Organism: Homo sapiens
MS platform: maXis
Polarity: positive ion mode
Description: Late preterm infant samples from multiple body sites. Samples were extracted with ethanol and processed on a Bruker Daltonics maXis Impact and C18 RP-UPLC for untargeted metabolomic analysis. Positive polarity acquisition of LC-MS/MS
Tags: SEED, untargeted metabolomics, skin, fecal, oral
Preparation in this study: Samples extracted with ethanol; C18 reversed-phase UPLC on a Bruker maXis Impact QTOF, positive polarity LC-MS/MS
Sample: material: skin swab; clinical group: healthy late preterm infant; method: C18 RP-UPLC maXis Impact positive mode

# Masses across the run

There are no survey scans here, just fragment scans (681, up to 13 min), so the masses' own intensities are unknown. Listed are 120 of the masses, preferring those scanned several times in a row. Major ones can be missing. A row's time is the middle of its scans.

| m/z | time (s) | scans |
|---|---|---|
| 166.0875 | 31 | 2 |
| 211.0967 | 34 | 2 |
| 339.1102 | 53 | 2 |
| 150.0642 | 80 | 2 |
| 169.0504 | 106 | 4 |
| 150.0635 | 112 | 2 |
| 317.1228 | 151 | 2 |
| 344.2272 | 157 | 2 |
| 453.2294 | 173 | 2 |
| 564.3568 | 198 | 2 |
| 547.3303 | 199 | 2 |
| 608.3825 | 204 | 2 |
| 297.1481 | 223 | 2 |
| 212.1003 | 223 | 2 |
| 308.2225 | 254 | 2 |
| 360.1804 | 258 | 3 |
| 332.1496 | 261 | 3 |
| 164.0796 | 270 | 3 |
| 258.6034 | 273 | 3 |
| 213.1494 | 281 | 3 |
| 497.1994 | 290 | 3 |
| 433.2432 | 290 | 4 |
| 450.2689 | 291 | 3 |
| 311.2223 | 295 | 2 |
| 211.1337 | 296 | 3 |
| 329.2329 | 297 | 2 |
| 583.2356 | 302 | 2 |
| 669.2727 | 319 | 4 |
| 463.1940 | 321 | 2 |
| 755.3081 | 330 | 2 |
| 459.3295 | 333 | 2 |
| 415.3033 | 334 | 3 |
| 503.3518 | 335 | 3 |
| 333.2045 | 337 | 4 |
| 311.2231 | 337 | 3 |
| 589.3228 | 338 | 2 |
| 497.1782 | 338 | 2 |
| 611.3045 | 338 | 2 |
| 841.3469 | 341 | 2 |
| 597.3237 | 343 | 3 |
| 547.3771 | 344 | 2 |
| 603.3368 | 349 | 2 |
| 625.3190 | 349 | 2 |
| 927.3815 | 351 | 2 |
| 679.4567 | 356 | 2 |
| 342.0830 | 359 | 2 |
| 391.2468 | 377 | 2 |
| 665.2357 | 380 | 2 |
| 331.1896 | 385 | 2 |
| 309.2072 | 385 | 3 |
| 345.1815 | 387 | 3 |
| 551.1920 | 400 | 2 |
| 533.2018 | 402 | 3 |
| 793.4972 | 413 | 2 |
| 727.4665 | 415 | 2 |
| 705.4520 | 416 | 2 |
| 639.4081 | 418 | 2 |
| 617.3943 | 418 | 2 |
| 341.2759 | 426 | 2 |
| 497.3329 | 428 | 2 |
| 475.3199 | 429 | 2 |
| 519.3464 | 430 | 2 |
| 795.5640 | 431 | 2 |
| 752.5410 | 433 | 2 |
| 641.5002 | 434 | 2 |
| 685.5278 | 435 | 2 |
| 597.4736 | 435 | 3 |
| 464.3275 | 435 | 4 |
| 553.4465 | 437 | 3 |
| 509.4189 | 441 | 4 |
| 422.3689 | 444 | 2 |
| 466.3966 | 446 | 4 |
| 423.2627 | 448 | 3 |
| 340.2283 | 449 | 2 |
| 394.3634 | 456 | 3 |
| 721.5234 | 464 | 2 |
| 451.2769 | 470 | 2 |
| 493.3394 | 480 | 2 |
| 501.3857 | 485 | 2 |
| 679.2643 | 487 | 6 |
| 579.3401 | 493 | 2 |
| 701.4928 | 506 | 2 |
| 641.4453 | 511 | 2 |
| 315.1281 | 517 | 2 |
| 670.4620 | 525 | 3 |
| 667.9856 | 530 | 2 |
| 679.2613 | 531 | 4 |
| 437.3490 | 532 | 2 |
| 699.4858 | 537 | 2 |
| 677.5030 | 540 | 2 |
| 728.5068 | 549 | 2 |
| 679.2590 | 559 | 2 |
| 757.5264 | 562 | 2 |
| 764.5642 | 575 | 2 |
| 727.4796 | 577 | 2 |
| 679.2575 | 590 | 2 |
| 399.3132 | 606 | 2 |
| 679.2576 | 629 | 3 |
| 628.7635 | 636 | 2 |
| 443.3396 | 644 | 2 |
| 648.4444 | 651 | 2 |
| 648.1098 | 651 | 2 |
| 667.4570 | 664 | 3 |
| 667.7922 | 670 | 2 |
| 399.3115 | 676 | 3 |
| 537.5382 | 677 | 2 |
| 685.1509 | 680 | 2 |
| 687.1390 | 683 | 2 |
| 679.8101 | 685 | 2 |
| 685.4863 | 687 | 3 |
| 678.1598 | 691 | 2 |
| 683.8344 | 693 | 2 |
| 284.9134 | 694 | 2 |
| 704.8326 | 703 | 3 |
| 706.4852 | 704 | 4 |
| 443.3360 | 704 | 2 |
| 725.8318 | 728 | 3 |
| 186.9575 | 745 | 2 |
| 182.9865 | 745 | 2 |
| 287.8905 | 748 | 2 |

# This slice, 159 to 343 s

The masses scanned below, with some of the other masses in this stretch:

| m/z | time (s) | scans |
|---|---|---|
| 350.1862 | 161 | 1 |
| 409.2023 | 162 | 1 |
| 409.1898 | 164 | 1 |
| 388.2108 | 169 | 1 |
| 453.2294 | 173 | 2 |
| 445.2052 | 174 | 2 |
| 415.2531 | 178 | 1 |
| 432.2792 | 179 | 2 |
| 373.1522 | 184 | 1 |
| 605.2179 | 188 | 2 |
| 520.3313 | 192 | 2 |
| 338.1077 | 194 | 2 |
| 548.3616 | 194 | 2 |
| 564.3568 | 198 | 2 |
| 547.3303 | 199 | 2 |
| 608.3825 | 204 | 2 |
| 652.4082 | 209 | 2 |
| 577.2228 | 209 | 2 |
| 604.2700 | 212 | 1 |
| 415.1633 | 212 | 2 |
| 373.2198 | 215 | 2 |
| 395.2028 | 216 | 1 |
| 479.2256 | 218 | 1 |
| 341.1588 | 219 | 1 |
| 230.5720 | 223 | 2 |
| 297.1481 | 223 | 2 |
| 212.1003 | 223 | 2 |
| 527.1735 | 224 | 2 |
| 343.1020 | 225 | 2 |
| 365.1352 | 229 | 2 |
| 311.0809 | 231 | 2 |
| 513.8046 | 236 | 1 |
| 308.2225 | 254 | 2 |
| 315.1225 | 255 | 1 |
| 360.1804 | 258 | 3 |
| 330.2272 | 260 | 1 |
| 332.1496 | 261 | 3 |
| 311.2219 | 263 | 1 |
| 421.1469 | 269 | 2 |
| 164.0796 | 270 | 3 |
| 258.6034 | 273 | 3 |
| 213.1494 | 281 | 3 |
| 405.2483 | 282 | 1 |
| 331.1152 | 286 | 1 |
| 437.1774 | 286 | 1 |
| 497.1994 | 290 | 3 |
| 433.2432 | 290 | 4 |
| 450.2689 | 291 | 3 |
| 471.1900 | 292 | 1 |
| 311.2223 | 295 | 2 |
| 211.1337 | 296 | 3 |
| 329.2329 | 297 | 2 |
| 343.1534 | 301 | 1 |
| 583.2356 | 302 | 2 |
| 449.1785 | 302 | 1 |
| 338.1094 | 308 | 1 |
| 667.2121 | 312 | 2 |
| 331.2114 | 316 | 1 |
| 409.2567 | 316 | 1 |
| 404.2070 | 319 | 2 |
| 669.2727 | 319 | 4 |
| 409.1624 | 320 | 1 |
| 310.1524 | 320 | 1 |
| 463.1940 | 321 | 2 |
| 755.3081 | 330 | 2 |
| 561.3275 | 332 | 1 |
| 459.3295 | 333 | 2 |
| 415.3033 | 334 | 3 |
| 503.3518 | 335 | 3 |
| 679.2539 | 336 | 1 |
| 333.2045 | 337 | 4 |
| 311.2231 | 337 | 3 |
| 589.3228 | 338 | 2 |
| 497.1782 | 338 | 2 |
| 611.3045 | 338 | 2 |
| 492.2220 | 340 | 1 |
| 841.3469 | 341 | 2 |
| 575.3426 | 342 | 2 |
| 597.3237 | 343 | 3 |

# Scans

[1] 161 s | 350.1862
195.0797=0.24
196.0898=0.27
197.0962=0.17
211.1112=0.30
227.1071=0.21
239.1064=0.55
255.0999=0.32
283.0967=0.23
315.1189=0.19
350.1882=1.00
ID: Formula candidates: C21H24N3O2+, score 0.52. The first would be C21H23N3O2 as [M+H]+. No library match.

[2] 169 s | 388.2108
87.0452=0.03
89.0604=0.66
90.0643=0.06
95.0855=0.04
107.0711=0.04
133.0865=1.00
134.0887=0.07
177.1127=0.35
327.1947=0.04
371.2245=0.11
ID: Ion formula probably C22H30NO5+.

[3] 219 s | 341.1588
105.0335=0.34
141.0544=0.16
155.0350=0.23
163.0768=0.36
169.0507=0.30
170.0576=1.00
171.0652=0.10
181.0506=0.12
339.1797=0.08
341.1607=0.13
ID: Formula candidates: C17H25O7+, score 0.48. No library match.

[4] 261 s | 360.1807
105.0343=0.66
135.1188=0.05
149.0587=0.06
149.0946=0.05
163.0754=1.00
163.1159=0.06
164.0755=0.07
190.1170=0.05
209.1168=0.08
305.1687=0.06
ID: [M+NH4]+ of C20H22O5; best candidate, uncertain: Di(propylene glycol) dibenzoate, CC(COCC(C)OC(=O)c1ccccc1)OC(=O)c1ccccc1.
Candidates for C20H22O5 [M+NH4]+, with the chance of each:
Di(propylene glycol) dibenzoate, CC(COCC(C)OC(=O)c1ccccc1)OC(=O)c1ccccc1, p=0.61
2-(2-benzoyloxypropoxy)propyl benzoate, CC(COC(=O)c1ccccc1)OCC(C)OC(=O)c1ccccc1, p=0.14
2-(1-benzoyloxypropan-2-yloxy)propyl benzoate, CC(COC(=O)c1ccccc1)OC(C)COC(=O)c1ccccc1, p=0.06
3-(3-benzoyloxypropoxy)propyl benzoate, O=C(OCCCOCCCOC(=O)c1ccccc1)c1ccccc1, p=0.04
not listed, p=0.15

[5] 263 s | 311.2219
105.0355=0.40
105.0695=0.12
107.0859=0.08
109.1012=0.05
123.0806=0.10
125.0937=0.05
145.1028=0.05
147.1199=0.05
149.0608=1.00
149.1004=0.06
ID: C18H31O4+; most likely C18H30O4 as [M+H]+. No structure assigned.

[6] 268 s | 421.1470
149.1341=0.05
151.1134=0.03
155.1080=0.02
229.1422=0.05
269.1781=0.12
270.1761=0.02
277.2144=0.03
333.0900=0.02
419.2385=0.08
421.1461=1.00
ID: Ion formula probably C19H26NaO9+. This scan alone may not settle the call.

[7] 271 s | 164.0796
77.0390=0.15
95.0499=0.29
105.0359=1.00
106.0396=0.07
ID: Composition C10H11O2+; not identified further. The selected precursor is its M+1 isotope peak.

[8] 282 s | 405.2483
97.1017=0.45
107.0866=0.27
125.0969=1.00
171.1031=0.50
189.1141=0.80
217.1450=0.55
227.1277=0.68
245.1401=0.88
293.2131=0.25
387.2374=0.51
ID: Neutral losses: H2O to 387.2374. Ion formula probably C20H37O8+.

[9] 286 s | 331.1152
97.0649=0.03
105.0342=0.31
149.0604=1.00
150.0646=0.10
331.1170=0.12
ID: C16H20NaO6+; most likely C16H20O6 as [M+Na]+. No structure assigned.
Candidates for C16H20O6 [M+Na]+, with the chance of each:
2-[2-(2-prop-2-enoyloxyethoxy)ethoxy]ethyl benzoate, C=CC(=O)OCCOCCOCCOC(=O)c1ccccc1, p=0.09
CCOC(=O)CC1(C2(c3ccccc3)OCCO2)OCCO1, p=0.08
not listed, p=0.83

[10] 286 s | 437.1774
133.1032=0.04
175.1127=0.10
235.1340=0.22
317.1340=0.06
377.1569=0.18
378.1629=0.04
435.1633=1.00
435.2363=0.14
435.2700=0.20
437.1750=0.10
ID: Neutral losses: C2H4O2 to 377.1569. C20H30NaO9+; most likely C20H30O9 as [M+Na]+. No structure assigned.

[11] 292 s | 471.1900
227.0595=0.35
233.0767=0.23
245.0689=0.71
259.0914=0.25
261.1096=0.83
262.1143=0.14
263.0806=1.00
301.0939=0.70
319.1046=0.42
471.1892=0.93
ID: Formula candidates: C21H32N2O8P+, score 0.22; C23H27N4O7+, score 0.12; C20H31N4O7S+, score 0.11. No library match.

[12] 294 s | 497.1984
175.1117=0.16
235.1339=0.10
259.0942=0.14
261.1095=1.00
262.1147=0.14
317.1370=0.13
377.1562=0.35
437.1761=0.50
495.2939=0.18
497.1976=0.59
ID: Likely metal adduct ion.

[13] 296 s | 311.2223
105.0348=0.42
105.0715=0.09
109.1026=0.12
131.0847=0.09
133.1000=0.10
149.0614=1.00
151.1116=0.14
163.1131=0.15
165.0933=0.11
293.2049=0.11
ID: Composition C18H31O4+; not identified further. This scan alone may not settle the call.

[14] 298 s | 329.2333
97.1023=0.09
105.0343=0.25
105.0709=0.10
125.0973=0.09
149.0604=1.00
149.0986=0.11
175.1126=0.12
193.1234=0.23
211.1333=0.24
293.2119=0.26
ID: Neutral losses: 2 H2O to 293.2119. A weak lead: FA 18:2;O3, C18H32O5, [M+H]+.

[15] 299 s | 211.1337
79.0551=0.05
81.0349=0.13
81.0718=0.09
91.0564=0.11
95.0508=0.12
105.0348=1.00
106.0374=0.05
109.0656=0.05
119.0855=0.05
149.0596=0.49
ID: C12H19O3+; most likely C12H18O3 as [M+H]+. No structure assigned.

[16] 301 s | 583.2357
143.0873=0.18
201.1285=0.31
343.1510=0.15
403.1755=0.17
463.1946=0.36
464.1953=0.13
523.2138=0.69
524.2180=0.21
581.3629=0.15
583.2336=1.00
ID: Neutral losses: C2H4O2 to 523.2138, C6H12O6 to 403.1755. Ion formula probably C26H40NaO13+.

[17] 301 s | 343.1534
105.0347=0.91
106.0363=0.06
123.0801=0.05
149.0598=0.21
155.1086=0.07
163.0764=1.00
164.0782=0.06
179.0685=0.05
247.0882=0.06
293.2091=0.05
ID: [M+H]+ of C20H22O5; best candidate, uncertain: Di(propylene glycol) dibenzoate, CC(COCC(C)OC(=O)c1ccccc1)OC(=O)c1ccccc1. Likely class: Benzene and substituted derivatives.
Candidates for C20H22O5 [M+H]+, with the chance of each:
Di(propylene glycol) dibenzoate, CC(COCC(C)OC(=O)c1ccccc1)OC(=O)c1ccccc1, p=0.59
2-(2-benzoyloxypropoxy)propyl benzoate, CC(COC(=O)c1ccccc1)OCC(C)OC(=O)c1ccccc1, p=0.11
3-(3-benzoyloxypropoxy)propyl benzoate, O=C(OCCCOCCCOC(=O)c1ccccc1)c1ccccc1, p=0.10
2-(1-benzoyloxypropan-2-yloxy)propyl benzoate, CC(COC(=O)c1ccccc1)OC(C)COC(=O)c1ccccc1, p=0.09
not listed, p=0.11

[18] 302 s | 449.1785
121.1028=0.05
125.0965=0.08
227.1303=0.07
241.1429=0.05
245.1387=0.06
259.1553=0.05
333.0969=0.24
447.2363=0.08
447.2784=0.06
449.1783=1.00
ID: Ion formula probably C21H30NaO9+. This scan alone may not settle the call.

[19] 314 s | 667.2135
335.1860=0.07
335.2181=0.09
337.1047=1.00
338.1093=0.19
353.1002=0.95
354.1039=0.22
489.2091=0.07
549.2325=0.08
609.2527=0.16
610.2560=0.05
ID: Formula candidates: C36H36NaO11+, score 0.08. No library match.

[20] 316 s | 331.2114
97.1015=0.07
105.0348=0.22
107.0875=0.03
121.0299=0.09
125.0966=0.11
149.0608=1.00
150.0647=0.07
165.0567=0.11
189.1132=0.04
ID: Ion formula probably C13H27N6O4+. The call may need more than this one scan.

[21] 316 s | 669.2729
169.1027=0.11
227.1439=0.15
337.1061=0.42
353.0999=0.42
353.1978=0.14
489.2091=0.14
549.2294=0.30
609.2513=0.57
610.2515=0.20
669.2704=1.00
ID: Neutral losses: C2H4O2 to 609.2513, C6H12O6 to 489.2091. Ion formula probably C30H46NaO15+.

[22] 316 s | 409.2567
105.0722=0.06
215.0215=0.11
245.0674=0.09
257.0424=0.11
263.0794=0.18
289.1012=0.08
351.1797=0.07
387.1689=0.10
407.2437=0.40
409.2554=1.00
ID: Ion formula probably C23H37O6+. This scan alone may not settle the call.

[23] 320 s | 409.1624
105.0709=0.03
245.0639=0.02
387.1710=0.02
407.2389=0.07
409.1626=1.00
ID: Ion formula probably C22H26NaO6+. This scan alone may not settle the call.

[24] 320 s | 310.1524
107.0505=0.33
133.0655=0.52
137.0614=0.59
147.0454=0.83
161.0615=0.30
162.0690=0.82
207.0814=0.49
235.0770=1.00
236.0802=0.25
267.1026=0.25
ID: Likely calcium adduct ion: CaC12H30O4S+.

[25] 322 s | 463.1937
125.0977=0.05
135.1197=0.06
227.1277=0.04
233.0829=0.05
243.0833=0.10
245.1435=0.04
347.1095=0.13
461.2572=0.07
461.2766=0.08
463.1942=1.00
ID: C22H32NaO9+; most likely C22H32O9 as [M+Na]+. No structure assigned. This scan alone may not settle the call.

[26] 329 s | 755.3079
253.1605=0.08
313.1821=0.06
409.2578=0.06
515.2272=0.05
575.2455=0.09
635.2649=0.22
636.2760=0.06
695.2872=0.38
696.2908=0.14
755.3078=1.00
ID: Neutral losses: C2H4O2 to 695.2872, C6H12O6 to 575.2455. Ion formula probably C34H52NaO17+.

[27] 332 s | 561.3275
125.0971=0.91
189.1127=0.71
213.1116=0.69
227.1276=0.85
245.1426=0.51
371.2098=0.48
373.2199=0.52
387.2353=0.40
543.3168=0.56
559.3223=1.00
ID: Neutral losses: H2O to 543.3168. Ion formula probably C28H49O11+. This scan alone may not settle the call.

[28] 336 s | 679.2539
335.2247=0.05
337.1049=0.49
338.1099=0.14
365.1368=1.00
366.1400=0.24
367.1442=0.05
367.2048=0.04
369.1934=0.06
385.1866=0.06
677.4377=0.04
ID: Formula candidates: C40H39O10+, score 0.15. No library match.

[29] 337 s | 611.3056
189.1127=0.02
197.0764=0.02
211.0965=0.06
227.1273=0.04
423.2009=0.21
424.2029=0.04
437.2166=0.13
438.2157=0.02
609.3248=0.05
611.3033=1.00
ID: Ion formula probably C29H48NaO12+.

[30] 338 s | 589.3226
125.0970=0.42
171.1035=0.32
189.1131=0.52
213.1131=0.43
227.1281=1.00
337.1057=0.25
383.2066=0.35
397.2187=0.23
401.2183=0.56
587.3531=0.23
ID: Ion formula probably C29H49O12+.

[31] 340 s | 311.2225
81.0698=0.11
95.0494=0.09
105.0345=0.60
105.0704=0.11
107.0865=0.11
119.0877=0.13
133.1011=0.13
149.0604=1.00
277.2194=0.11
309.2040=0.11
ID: C18H31O4+; most likely C18H30O4 as [M+H]+. No structure assigned.

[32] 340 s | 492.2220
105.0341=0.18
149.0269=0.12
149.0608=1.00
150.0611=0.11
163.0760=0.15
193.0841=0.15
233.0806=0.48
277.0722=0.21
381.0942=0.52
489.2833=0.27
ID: C25H34NO9+; most likely C25H30O9 as [M+NH4]+. No structure assigned. This ion alone may not settle the call.

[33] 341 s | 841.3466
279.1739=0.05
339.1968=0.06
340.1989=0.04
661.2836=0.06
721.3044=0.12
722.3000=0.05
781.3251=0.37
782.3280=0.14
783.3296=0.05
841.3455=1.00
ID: Neutral losses: C2H4O2 to 781.3251, C6H12O6 to 661.2836. Formula: undetermined. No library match.

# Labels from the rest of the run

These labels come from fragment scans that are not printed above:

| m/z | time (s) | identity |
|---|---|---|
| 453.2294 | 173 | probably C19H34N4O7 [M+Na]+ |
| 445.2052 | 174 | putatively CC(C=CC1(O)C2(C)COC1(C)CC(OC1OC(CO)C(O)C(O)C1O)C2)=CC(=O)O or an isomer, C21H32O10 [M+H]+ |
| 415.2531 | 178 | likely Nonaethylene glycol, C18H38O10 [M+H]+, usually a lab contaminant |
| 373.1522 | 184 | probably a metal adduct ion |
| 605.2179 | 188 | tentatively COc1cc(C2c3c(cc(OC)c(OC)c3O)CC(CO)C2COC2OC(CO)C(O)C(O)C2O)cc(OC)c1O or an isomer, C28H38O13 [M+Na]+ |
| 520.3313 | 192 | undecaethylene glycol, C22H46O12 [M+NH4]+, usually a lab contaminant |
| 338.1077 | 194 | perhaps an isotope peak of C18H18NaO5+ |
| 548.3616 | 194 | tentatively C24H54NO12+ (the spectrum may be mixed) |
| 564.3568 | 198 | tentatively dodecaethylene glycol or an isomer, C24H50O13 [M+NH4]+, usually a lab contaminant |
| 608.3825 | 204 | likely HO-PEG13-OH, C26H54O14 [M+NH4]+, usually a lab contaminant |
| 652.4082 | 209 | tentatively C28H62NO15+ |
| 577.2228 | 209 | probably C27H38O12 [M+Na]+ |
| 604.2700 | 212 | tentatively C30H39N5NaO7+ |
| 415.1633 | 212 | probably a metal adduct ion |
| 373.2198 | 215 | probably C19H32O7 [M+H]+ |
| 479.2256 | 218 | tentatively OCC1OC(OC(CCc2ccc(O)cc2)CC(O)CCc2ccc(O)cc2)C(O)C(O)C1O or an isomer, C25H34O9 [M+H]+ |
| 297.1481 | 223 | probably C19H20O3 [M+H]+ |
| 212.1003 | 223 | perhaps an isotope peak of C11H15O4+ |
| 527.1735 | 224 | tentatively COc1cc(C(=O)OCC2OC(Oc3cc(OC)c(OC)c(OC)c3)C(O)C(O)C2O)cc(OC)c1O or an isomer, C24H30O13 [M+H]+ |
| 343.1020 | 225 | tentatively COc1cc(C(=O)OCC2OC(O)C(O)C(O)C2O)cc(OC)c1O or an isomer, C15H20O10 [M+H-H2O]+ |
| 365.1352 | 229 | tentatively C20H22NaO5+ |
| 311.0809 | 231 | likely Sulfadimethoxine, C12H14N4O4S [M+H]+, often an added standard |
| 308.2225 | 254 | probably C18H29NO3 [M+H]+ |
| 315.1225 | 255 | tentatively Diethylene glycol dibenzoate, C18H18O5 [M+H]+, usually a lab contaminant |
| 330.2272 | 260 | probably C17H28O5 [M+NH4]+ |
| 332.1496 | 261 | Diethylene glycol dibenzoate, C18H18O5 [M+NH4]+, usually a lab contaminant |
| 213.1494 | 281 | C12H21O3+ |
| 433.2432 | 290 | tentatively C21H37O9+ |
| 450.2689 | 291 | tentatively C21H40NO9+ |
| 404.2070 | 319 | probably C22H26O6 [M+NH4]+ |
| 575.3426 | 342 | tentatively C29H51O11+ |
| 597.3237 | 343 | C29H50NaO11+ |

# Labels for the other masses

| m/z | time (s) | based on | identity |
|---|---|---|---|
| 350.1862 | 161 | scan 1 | unassigned |
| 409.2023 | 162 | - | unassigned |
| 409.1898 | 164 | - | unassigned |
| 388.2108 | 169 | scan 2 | tentatively C22H30NO5+ |
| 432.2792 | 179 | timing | probably [M+NH4]+ of the molecule that gives 415.2531 (likely Nonaethylene glycol), usually a lab contaminant |
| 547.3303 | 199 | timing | probably [M+H]+ of the molecule that gives 564.3568 (tentatively dodecaethylene glycol or an isomer), usually a lab contaminant |
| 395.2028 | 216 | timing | probably [M+Na]+ of the molecule that gives 373.2198 (C19H32O7) |
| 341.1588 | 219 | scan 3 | unassigned |
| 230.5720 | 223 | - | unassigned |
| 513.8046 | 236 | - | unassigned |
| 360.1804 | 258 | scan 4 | tentatively Di(propylene glycol) dibenzoate, C20H22O5 [M+NH4]+, usually a lab contaminant |
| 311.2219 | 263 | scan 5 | probably C18H30O4 [M+H]+ |
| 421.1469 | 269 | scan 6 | tentatively C19H26NaO9+ |
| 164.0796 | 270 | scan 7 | perhaps an isotope peak of C10H11O2+ |
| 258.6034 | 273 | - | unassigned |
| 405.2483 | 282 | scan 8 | tentatively C20H37O8+ |
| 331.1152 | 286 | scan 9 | probably C16H20O6 [M+Na]+ |
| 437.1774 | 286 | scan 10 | probably C20H30O9 [M+Na]+ |
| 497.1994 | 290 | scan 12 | probably a metal adduct ion |
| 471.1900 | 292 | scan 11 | unassigned |
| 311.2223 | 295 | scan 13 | probably C18H31O4+ |
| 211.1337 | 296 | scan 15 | probably C12H18O3 [M+H]+ |
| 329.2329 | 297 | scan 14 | tentatively FA 18:2;O3, C18H32O5 [M+H]+ |
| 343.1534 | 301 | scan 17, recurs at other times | tentatively Di(propylene glycol) dibenzoate, C20H22O5 [M+H]+, usually a lab contaminant (perhaps background, or a peak's tail) |
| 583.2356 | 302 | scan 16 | tentatively C26H40NaO13+ |
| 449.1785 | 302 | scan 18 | tentatively C21H30NaO9+ |
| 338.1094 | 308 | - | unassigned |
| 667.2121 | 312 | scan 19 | unassigned |
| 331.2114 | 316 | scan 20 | tentatively C13H27N6O4+ |
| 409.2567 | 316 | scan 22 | tentatively C23H37O6+ |
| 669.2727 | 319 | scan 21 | tentatively C30H46NaO15+ |
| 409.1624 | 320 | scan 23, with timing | probably [M+Na]+ of the molecule that gives 404.2070 (C22H26O6) |
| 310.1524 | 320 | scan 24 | probably a calcium adduct ion |
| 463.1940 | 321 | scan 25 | probably C22H32O9 [M+Na]+ |
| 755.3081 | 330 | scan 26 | tentatively C34H52NaO17+ |
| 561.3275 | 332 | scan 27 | tentatively C28H49O11+ |
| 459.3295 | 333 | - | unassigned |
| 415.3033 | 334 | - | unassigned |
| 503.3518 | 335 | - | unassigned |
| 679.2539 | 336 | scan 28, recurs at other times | unassigned (perhaps background, or a peak's tail) |
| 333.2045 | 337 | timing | probably [M+Na]+ of the molecule that gives 311.2231 (C18H30O4) |
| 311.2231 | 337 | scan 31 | probably C18H30O4 [M+H]+ |
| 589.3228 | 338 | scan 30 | tentatively C29H49O12+ |
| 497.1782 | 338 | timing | probably [M+Na]+ of the molecule that gives 492.2220 (C25H30O9) |
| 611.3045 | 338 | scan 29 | tentatively C29H48NaO12+ |
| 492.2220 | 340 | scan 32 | probably C25H30O9 [M+NH4]+ |
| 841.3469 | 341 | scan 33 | unassigned |

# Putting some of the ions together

- At 178 s, 2 masses probably come from one molecule, likely Nonaethylene glycol (C18H38O10), usually a lab contaminant: 415.2531 [M+H]+ and 432.2792 [M+NH4]+.
- At 198 s, 2 masses probably come from one molecule, tentatively dodecaethylene glycol or an isomer (C24H50O13), usually a lab contaminant: 564.3568 [M+NH4]+ and 547.3303 [M+H]+.
- At 215 s, 2 masses probably come from one molecule, C19H32O7: 373.2198 [M+H]+ and 395.2028 [M+Na]+.
- At 319 s, 2 masses probably come from one molecule, C22H26O6: 404.2070 [M+NH4]+ and 409.1624 [M+Na]+.
- At 337 s, 2 masses probably come from one molecule, C18H30O4: 311.2231 [M+H]+ and 333.2045 [M+Na]+.
- At 340 s, 2 masses probably come from one molecule, C25H30O9: 492.2220 [M+NH4]+ and 497.1782 [M+Na]+.